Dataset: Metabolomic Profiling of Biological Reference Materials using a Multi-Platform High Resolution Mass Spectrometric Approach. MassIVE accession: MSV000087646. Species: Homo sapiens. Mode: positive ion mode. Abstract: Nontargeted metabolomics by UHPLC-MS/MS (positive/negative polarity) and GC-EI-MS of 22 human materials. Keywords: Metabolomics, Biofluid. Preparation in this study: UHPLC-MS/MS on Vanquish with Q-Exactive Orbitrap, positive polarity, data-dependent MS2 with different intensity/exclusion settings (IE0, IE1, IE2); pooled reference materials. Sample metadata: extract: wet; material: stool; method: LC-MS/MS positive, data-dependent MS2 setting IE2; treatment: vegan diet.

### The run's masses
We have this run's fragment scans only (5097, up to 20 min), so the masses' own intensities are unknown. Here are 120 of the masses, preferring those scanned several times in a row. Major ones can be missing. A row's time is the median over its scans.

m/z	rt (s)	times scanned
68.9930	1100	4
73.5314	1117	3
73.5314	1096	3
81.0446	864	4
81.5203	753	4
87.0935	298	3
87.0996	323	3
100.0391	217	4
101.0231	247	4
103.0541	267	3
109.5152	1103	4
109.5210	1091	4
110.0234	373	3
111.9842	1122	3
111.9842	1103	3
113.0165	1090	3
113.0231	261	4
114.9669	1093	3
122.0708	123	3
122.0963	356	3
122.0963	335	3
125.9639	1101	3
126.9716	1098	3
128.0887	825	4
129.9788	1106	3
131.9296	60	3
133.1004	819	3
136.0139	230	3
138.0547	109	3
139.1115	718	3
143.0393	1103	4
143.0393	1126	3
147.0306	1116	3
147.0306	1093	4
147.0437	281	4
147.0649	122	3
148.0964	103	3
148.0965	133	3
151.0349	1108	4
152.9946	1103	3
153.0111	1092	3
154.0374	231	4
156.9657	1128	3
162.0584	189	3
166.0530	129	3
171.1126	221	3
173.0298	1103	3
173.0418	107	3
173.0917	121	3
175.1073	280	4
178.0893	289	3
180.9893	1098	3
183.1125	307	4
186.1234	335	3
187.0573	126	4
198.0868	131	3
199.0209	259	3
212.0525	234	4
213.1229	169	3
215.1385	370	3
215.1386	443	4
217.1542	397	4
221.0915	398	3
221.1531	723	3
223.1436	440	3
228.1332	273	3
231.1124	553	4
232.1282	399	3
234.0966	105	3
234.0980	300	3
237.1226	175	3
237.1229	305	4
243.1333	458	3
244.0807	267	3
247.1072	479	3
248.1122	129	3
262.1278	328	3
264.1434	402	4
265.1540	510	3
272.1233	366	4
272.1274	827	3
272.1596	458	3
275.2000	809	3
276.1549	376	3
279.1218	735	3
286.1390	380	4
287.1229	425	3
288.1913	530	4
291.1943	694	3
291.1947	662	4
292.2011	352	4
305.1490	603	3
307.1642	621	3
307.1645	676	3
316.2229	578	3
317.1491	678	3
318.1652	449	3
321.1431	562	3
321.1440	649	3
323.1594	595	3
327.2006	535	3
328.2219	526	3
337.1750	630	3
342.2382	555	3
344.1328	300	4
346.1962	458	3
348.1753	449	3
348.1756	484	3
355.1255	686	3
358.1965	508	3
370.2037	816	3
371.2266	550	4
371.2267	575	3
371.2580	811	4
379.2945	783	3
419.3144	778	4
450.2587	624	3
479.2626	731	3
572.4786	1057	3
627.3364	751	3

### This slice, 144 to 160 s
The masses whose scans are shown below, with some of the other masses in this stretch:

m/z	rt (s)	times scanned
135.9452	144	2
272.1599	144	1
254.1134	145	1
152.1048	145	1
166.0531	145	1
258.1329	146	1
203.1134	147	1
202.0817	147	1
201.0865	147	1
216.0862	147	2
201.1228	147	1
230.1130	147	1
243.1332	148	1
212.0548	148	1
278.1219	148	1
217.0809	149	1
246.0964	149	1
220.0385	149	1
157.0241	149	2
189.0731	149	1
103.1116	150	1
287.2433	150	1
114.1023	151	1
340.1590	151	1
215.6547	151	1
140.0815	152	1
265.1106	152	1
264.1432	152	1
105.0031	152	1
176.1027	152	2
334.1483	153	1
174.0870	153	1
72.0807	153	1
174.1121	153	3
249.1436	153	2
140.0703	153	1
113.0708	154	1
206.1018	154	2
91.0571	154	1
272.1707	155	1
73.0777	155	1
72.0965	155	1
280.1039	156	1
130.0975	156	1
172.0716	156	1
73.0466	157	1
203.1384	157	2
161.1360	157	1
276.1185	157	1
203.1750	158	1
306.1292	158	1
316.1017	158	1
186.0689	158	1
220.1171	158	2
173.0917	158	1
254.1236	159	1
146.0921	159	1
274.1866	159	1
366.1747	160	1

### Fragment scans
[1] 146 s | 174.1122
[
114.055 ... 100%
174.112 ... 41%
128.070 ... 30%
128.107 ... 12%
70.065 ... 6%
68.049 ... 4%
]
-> The ion is C8H16NO3+.
Peaks:
68.049: C4H6N+
70.065: C4H8N+
114.055: C5H8NO2+ loss of C3H8O
128.070: C6H10NO2+ loss of C2H6O
128.107: C7H14NO+ loss of CH2O2
174.112: C8H16NO3+ precursor

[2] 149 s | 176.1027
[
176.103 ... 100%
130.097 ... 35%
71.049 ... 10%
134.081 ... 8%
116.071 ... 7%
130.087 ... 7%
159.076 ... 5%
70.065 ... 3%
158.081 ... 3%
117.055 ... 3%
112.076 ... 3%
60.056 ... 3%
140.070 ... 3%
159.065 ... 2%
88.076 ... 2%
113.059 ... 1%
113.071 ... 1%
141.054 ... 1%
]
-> Ion C6H14N3O3+, likely [M+H]+ of C6H13N3O3; structure open.
Ranked candidates for C6H13N3O3 [M+H]+:
19% 5-Guanidino-2-hydroxypentanoic acid, N=C(N)NCCCC(O)C(=O)O
81% not listed
Peaks:
70.065: C4H8N+
71.049: C4H7O+
88.076: C4H10NO+ loss of C2H4N2O2
116.071: C5H10NO2+ loss of CH4N2O
117.055: C5H9O3+ loss of CH5N3
130.097: C5H12N3O+ loss of CH2O2
134.081: C5H12NO3+ loss of CH2N2
159.076: C6H11N2O3+ loss of NH3
176.103: C6H14N3O3+ precursor

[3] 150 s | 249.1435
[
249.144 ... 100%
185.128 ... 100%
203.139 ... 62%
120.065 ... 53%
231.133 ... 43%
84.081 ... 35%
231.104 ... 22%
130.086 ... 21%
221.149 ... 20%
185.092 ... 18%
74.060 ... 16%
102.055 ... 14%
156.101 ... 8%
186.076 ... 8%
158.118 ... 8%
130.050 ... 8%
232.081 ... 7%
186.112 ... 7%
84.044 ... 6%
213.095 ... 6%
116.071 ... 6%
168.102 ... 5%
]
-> Ion C10H21N2O5+, likely [M+H]+ of C10H20N2O5; structure open.
Peaks:
74.060: C3H8NO+
84.044: C4H6NO+
84.081: C5H10N+
102.055: C4H8NO2+
116.071: C5H10NO2+
120.065: C4H10NO3+
130.050: C5H8NO3+
130.086: C6H12NO2+
156.101: C8H14NO2+ loss of C2H7NO3
158.118: C8H16NO2+ loss of C2H5NO3
168.102: C9H14NO2+
185.092: C8H13N2O3+
185.128: C9H17N2O2+ loss of CH2O2 + H2O
186.076: C8H12NO4+
186.112: C9H16NO3+ loss of CH5NO2
203.139: C9H19N2O3+ loss of CH2O2
221.149: C9H21N2O4+ loss of CO
231.133: C10H19N2O4+ loss of H2O
249.144: C10H21N2O5+ precursor

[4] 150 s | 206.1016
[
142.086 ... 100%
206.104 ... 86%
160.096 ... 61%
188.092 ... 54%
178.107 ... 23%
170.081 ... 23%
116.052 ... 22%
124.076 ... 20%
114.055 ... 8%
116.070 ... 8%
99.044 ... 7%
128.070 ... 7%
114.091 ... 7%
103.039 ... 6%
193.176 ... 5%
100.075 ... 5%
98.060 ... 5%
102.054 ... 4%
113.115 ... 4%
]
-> Level 3: C8H15NO5 | [M+H]+ | CC(O)CNC(CCC(=O)O)C(=O)O or isomer.
Peaks:
102.054: C4H8NO2+
124.076: C7H10NO+
142.086: C7H12NO2+ loss of CH2O2 + H2O
160.096: C7H14NO3+ loss of CH2O2
170.081: C8H12NO3+ loss of 2 H2O
188.092: C8H14NO4+ loss of H2O
206.104: C8H16NO5+ precursor

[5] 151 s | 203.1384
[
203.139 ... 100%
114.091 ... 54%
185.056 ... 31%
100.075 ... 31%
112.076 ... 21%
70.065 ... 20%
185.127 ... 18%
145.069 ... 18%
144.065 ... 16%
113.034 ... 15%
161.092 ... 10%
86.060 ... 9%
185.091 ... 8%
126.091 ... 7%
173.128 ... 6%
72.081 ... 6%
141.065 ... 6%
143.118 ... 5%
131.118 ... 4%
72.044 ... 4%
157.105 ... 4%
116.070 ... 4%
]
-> Ion C9H19N2O3+, likely [M+H]+ of C9H18N2O3; structure open.
Ranked candidates for C9H18N2O3 [M+H]+:
16% CC(=O)NCCCCNC(C)C(=O)O
13% CC(=O)NCCCCNC(=O)CCO (in silico)
71% not listed
Peaks:
70.065: C4H8N+
72.044: C3H6NO+
72.081: C4H10N+
86.060: C4H8NO+
100.075: C5H10NO+
112.076: C6H10NO+ loss of C3H9NO2
114.091: C6H12NO+ loss of C3H7NO2
116.070: C5H10NO2+ loss of C4H9NO
126.091: C7H12NO+ loss of C2H7NO2
131.118: C6H15N2O+ loss of C3H4O2
141.065: C6H9N2O2+
143.118: C7H15N2O+ loss of C2H4O2
144.065: C6H10NO3+ loss of C3H9N
161.092: C6H13N2O3+ loss of C3H6
173.128: C8H17N2O2+ loss of CH2O
185.127: C9H17N2O2+ loss of H2O
203.139: C9H19N2O3+ precursor

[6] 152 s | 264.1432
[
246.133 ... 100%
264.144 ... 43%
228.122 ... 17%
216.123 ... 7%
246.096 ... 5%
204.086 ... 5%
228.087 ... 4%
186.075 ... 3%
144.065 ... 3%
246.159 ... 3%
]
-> Ion formula probably C11H22NO6+. Another ion of the same compound would help confirm this.
Peaks:
204.086: C8H14NO5+ loss of C3H8O
216.123: C10H18NO4+ loss of CH4O2
228.122: C11H18NO4+ loss of 2 H2O
246.133: C11H20NO5+ loss of H2O
264.144: C11H22NO6+ precursor

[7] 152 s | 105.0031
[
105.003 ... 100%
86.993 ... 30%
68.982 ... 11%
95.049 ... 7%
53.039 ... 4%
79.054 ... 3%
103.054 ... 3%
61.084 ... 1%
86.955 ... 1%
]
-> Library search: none. Formula: undetermined. Losses from the precursor: H2O to 86.993, 2 H2O to 68.982.

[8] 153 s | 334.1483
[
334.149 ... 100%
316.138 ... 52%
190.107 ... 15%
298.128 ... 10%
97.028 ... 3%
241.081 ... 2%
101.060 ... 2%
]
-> Best formula C14H23NO8 as [M+H]+; not identified further.
Peaks:
97.028: C5H5O2+
190.107: C8H16NO4+
298.128: C14H20NO6+ loss of 2 H2O
316.138: C14H22NO7+ loss of H2O
334.149: C14H24NO8+ precursor

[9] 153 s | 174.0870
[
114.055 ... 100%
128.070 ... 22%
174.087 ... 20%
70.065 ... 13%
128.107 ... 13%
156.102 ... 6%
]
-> Ion C6H12N3O3+, likely [M+H]+ of C6H11N3O3; structure open.
Ranked candidates for C6H11N3O3 [M+H]+:
34% 2-oxoarginine, N=C(N)NCCCC(=O)C(=O)O
66% not listed
Peaks:
70.065: C4H8N+
114.055: C5H8NO2+ loss of CH4N2O
174.087: C6H12N3O3+ precursor

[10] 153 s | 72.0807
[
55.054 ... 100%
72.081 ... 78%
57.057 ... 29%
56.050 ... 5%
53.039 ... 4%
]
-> The ion is C4H10N+.
Peaks:
55.054: C4H7+ loss of NH3
56.050: C3H6N+ loss of CH4
72.081: C4H10N+ precursor

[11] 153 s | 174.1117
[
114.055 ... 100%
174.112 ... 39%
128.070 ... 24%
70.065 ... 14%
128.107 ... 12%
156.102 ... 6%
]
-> Ion C8H16NO3+, likely [M+H]+ of C8H15NO3; structure open.
Peaks:
70.065: C4H8N+
114.055: C5H8NO2+ loss of C3H8O
128.070: C6H10NO2+ loss of C2H6O
128.107: C7H14NO+ loss of CH2O2
156.102: C8H14NO2+ loss of H2O
174.112: C8H16NO3+ precursor

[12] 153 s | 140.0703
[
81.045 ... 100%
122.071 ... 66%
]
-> Ion formula probably C7H10NO2+. Another ion of the same compound would help confirm this.

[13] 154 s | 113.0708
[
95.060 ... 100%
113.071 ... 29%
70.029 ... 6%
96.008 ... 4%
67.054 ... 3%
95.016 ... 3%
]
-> Ion C5H9N2O+, likely [M+H]+ of C5H8N2O; structure open.
Ranked candidates for C5H8N2O [M+H]+:
25% OCCc1c[nH]cn1
75% not listed
Peaks:
70.029: C3H4NO+ loss of C2H5N
95.060: C5H7N2+ loss of H2O
113.071: C5H9N2O+ precursor

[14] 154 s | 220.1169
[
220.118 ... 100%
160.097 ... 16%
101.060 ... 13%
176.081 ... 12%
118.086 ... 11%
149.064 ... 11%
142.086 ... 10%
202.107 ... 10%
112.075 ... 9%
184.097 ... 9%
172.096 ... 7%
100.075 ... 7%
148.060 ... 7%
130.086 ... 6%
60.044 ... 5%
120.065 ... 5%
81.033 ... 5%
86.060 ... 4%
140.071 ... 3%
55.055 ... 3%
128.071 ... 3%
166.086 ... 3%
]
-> Ion C9H18NO5+, likely [M+H]+ of C9H17NO5; structure open.
Peaks:
55.055: C4H7+
60.044: C2H6NO+
81.033: C5H5O+
86.060: C4H8NO+
100.075: C5H10NO+
101.060: C5H9O2+
112.075: C6H10NO+
118.086: C5H12NO2+
120.065: C4H10NO3+
128.071: C6H10NO2+ loss of C3H8O3
130.086: C6H12NO2+ loss of C3H6O3
140.071: C7H10NO2+
142.086: C7H12NO2+ loss of C2H6O3
148.060: C5H10NO4+ loss of C4H8O
160.097: C7H14NO3+ loss of C2H4O2
166.086: C9H12NO2+ loss of 3 H2O
172.096: C8H14NO3+ loss of CH4O2
184.097: C9H14NO3+ loss of 2 H2O
202.107: C9H16NO4+ loss of H2O
220.118: C9H18NO5+ precursor

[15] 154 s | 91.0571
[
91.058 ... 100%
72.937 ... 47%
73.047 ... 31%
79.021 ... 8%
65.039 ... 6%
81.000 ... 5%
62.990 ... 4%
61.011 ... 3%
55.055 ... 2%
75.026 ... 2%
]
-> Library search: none. Formula: undetermined. Losses from the precursor: H2O to 73.047.

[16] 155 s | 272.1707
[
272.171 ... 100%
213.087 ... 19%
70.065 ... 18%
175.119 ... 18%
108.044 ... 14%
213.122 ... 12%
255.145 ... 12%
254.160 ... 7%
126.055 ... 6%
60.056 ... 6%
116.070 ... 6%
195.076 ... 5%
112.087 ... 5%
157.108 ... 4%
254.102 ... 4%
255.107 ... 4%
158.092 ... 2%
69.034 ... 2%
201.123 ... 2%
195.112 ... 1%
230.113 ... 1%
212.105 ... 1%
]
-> Ion C11H22N5O3+, likely [M+H]+ of C11H21N5O3; structure open.
Peaks:
69.034: C4H5O+
70.065: C4H8N+
108.044: C6H6NO+
112.087: C5H10N3+
116.070: C5H10NO2+
126.055: C6H8NO2+
157.108: C6H13N4O+
158.092: C6H12N3O2+
175.119: C6H15N4O2+ loss of C5H7NO
195.112: C10H15N2O2+ loss of CH7N3O
201.123: C9H17N2O3+ loss of C2H5N3
213.122: C10H17N2O3+ loss of CH5N3
254.160: C11H20N5O2+ loss of H2O
255.145: C11H19N4O3+ loss of NH3
272.171: C11H22N5O3+ precursor

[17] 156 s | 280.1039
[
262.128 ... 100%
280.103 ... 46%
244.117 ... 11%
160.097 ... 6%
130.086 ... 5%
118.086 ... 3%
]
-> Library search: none. Formula: undetermined. Small ions: 160.097 C7H14NO3+, 130.086 C6H12NO2+.

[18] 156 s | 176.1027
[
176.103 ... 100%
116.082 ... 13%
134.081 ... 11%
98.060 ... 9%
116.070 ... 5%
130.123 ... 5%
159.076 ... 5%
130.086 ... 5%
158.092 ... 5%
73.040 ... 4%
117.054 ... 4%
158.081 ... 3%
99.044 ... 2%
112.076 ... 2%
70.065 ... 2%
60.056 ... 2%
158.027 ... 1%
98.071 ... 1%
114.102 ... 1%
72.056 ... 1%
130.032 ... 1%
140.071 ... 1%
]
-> Ion C6H14N3O3+, likely [M+H]+ of C6H13N3O3; structure open.
Ranked candidates for C6H13N3O3 [M+H]+:
15% N=C(N)NCCC(O)CC(=O)O (in silico)
85% not listed
Peaks:
70.065: C4H8N+
73.040: C2H5N2O+
98.060: C5H8NO+ loss of CH6N2O2
98.071: C4H8N3+ loss of C2H6O3
99.044: C5H7O2+ loss of CH7N3O
114.102: C5H12N3+ loss of CH2O3
116.070: C5H10NO2+ loss of CH4N2O
116.082: C4H10N3O+ loss of C2H4O2
117.054: C5H9O3+ loss of CH5N3
134.081: C5H12NO3+ loss of CH2N2
158.092: C6H12N3O2+ loss of H2O
159.076: C6H11N2O3+ loss of NH3
176.103: C6H14N3O3+ precursor

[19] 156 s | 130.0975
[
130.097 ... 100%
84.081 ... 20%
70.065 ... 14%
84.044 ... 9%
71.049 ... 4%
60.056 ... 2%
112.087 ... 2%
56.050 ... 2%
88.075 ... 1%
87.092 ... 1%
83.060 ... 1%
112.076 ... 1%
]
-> The ion is C5H12N3O+.
Ranked candidates for C5H11N3O [M+H]+:
18% 4-guanidinobutanal, N=C(N)NCCCC=O
4% 2-hydroxypyrrolidine-1-carboximidamide, N=C(N)N1CCCC1O
78% not listed
Peaks:
56.050: C3H6N+ loss of C2H6N2O
70.065: C4H8N+ loss of CH4N2O
71.049: C4H7O+ loss of CH5N3
83.060: C4H7N2+ loss of CH5NO
84.044: C4H6NO+ loss of CH6N2
87.092: C4H11N2+ loss of HNCO
88.075: C4H10NO+ loss of CH2N2
112.087: C5H10N3+ loss of H2O
130.097: C5H12N3O+ precursor

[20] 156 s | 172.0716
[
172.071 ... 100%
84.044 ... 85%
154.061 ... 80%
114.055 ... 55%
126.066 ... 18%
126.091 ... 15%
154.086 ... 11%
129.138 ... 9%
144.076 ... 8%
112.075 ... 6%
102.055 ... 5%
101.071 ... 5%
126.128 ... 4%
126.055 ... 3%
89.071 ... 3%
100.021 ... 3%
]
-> Ion C6H10N3O3+, likely [M+H]+ of C6H9N3O3; structure open.
Ranked candidates for C6H9N3O3 [M+H]+:
14% 3-(2-amino-5-oxo-1,4-dihydroimidazol-4-yl)propanoic acid, NC1=NC(CCC(=O)O)C(=O)N1
3% CN1C(=N)NC(=O)C1CC(=O)O (in silico)
83% not listed
Peaks:
84.044: C4H6NO+ loss of C2H4N2O2
101.071: C4H9N2O+ loss of C2HNO2
102.055: C4H8NO2+ loss of C2H2N2O
114.055: C5H8NO2+ loss of CH2N2O
126.066: C5H8N3O+ loss of CH2O2
144.076: C5H10N3O2+ loss of CO
154.061: C6H8N3O2+ loss of H2O
172.071: C6H10N3O3+ precursor

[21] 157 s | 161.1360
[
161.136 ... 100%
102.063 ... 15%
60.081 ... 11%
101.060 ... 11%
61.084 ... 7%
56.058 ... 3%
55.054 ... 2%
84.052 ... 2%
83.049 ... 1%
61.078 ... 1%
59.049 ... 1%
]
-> The ion is C8H18NO2+. The selected precursor is its M+1 isotope peak.

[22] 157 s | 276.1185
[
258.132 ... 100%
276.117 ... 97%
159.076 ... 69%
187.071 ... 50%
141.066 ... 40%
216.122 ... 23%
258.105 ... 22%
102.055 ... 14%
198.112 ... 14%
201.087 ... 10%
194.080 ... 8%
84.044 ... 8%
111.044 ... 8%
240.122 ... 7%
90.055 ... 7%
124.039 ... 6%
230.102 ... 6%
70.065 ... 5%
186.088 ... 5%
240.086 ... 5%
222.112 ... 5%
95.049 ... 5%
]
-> Ion formula probably C10H18N3O6+.
Peaks:
70.065: C4H8N+
84.044: C4H6NO+
90.055: C3H8NO2+
95.049: C6H7O+
102.055: C4H8NO2+
111.044: C6H7O2+
124.039: C6H6NO2+
141.066: C6H9N2O2+
159.076: C6H11N2O3+
186.088: C7H12N3O3+ loss of C3H6O3
187.071: C7H11N2O4+ loss of C3H7NO2
201.087: C8H13N2O4+ loss of C2H5NO2
276.117: C10H18N3O6+ precursor

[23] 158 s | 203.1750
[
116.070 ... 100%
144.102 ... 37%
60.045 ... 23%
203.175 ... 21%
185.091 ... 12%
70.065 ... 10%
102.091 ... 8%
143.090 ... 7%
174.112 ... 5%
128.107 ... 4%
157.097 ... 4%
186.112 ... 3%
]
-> The ion is C10H23N2O2+.
Peaks:
60.045: C2H6NO+
70.065: C4H8N+
102.091: C5H12NO+
116.070: C5H10NO2+ loss of C5H13N
128.107: C7H14NO+ loss of C3H9NO
144.102: C7H14NO2+ loss of C3H9N
203.175: C10H23N2O2+ precursor

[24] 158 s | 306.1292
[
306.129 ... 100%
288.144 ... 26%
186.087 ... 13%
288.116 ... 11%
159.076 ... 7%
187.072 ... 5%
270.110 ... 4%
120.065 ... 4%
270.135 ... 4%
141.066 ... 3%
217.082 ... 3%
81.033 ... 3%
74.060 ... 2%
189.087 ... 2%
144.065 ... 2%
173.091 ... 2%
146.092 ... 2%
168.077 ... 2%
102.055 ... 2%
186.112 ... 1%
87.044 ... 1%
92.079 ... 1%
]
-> Ion formula probably C11H20N3O7+.

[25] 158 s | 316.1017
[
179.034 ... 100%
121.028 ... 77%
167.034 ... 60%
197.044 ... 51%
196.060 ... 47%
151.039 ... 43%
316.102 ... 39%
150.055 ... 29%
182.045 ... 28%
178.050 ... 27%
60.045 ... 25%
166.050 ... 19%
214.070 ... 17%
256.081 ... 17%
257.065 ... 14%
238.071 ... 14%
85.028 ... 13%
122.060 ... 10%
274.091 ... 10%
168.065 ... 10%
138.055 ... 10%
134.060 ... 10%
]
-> Level 3: related to the [M+H-2H2O]+ ion of N-acetylneuraminate, CC(=O)NC1C(O)CC(O)(C(=O)O)OC1C(O)C(O)CO, with +C2H2O (+42.0106 Da). That gives C13H18NO8+. Likely change: an acetyl group added. The formula is firmer than the structure.
Peaks:
60.045: C2H6NO+
85.028: C4H5O2+
121.028: C7H5O2+
122.060: C7H8NO+
138.055: C7H8NO2+
150.055: C8H8NO2+
151.039: C8H7O3+
166.050: C8H8NO3+
167.034: C8H7O4+
168.065: C8H10NO3+
178.050: C9H8NO3+
179.034: C9H7O4+
182.045: C8H8NO4+
196.060: C9H10NO4+
197.044: C9H9O5+
214.070: C9H12NO5+
238.071: C11H12NO5+ loss of C2H6O3
256.081: C11H14NO6+ loss of C2H4O2
257.065: C11H13O7+ loss of C2H5NO
274.091: C11H16NO7+ loss of C2H2O
316.102: C13H18NO8+ precursor

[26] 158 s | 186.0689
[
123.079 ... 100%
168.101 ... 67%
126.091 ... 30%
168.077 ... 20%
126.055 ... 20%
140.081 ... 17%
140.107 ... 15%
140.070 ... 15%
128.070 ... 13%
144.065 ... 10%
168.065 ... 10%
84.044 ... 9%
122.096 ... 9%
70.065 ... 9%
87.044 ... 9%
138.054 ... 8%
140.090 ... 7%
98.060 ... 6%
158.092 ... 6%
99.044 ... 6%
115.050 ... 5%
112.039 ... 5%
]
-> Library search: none. Formula: undetermined. Small ions: 140.081 C6H10N3O+, 126.091 C7H12NO+, 122.096 C8H12N+, 98.060 C5H8NO+, 84.044 C4H6NO+, 70.065 C4H8N+.

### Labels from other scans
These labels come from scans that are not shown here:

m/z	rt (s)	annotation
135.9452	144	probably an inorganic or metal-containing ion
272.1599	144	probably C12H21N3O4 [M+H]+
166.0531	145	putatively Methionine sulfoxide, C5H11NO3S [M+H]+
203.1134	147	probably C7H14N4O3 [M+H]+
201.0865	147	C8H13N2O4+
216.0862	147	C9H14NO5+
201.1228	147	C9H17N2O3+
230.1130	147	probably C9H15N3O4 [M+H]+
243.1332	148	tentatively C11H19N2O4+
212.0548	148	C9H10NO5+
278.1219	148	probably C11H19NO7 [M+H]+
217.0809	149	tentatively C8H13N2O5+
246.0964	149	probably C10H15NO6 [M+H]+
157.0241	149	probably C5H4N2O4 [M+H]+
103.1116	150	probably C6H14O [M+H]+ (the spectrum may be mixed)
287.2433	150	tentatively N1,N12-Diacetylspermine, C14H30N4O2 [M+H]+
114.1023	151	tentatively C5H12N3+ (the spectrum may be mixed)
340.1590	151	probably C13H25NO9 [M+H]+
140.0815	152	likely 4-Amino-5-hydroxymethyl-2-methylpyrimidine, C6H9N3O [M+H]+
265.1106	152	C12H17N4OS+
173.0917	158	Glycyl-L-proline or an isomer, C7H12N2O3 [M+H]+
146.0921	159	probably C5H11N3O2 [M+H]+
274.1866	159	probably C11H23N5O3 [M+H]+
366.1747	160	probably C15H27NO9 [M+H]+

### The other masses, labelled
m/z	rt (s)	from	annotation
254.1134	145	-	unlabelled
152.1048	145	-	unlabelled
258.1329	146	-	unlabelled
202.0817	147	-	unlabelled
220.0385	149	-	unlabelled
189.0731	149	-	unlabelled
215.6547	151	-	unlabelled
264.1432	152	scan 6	tentatively C11H22NO6+
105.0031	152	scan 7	unlabelled
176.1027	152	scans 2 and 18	probably C6H13N3O3 [M+H]+
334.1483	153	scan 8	probably C14H23NO8 [M+H]+
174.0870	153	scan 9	probably C6H11N3O3 [M+H]+
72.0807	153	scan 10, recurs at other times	C4H10N+ (perhaps background, or a peak's tail)
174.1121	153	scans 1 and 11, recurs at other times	probably C8H15NO3 [M+H]+ (perhaps background, or a peak's tail)
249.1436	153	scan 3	probably C10H20N2O5 [M+H]+
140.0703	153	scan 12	tentatively C7H10NO2+
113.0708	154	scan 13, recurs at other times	probably C5H8N2O [M+H]+ (perhaps background, or a peak's tail)
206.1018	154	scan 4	tentatively CC(O)CNC(CCC(=O)O)C(=O)O or an isomer, C8H15NO5 [M+H]+
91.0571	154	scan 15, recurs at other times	unlabelled (perhaps background, or a peak's tail)
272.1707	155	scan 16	probably C11H21N5O3 [M+H]+
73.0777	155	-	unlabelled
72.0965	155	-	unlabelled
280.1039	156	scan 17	unlabelled
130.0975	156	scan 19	C5H12N3O+
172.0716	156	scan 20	probably C6H9N3O3 [M+H]+
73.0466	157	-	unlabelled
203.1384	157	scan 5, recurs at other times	probably C9H18N2O3 [M+H]+ (perhaps background, or a peak's tail)
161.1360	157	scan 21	perhaps an isotope peak of C8H18NO2+
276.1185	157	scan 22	tentatively C10H18N3O6+
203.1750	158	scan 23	C10H23N2O2+
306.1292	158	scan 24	tentatively C11H20N3O7+
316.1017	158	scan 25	C13H18NO8+
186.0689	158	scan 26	unlabelled
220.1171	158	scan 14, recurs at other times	probably C9H17NO5 [M+H]+ (perhaps background, or a peak's tail)
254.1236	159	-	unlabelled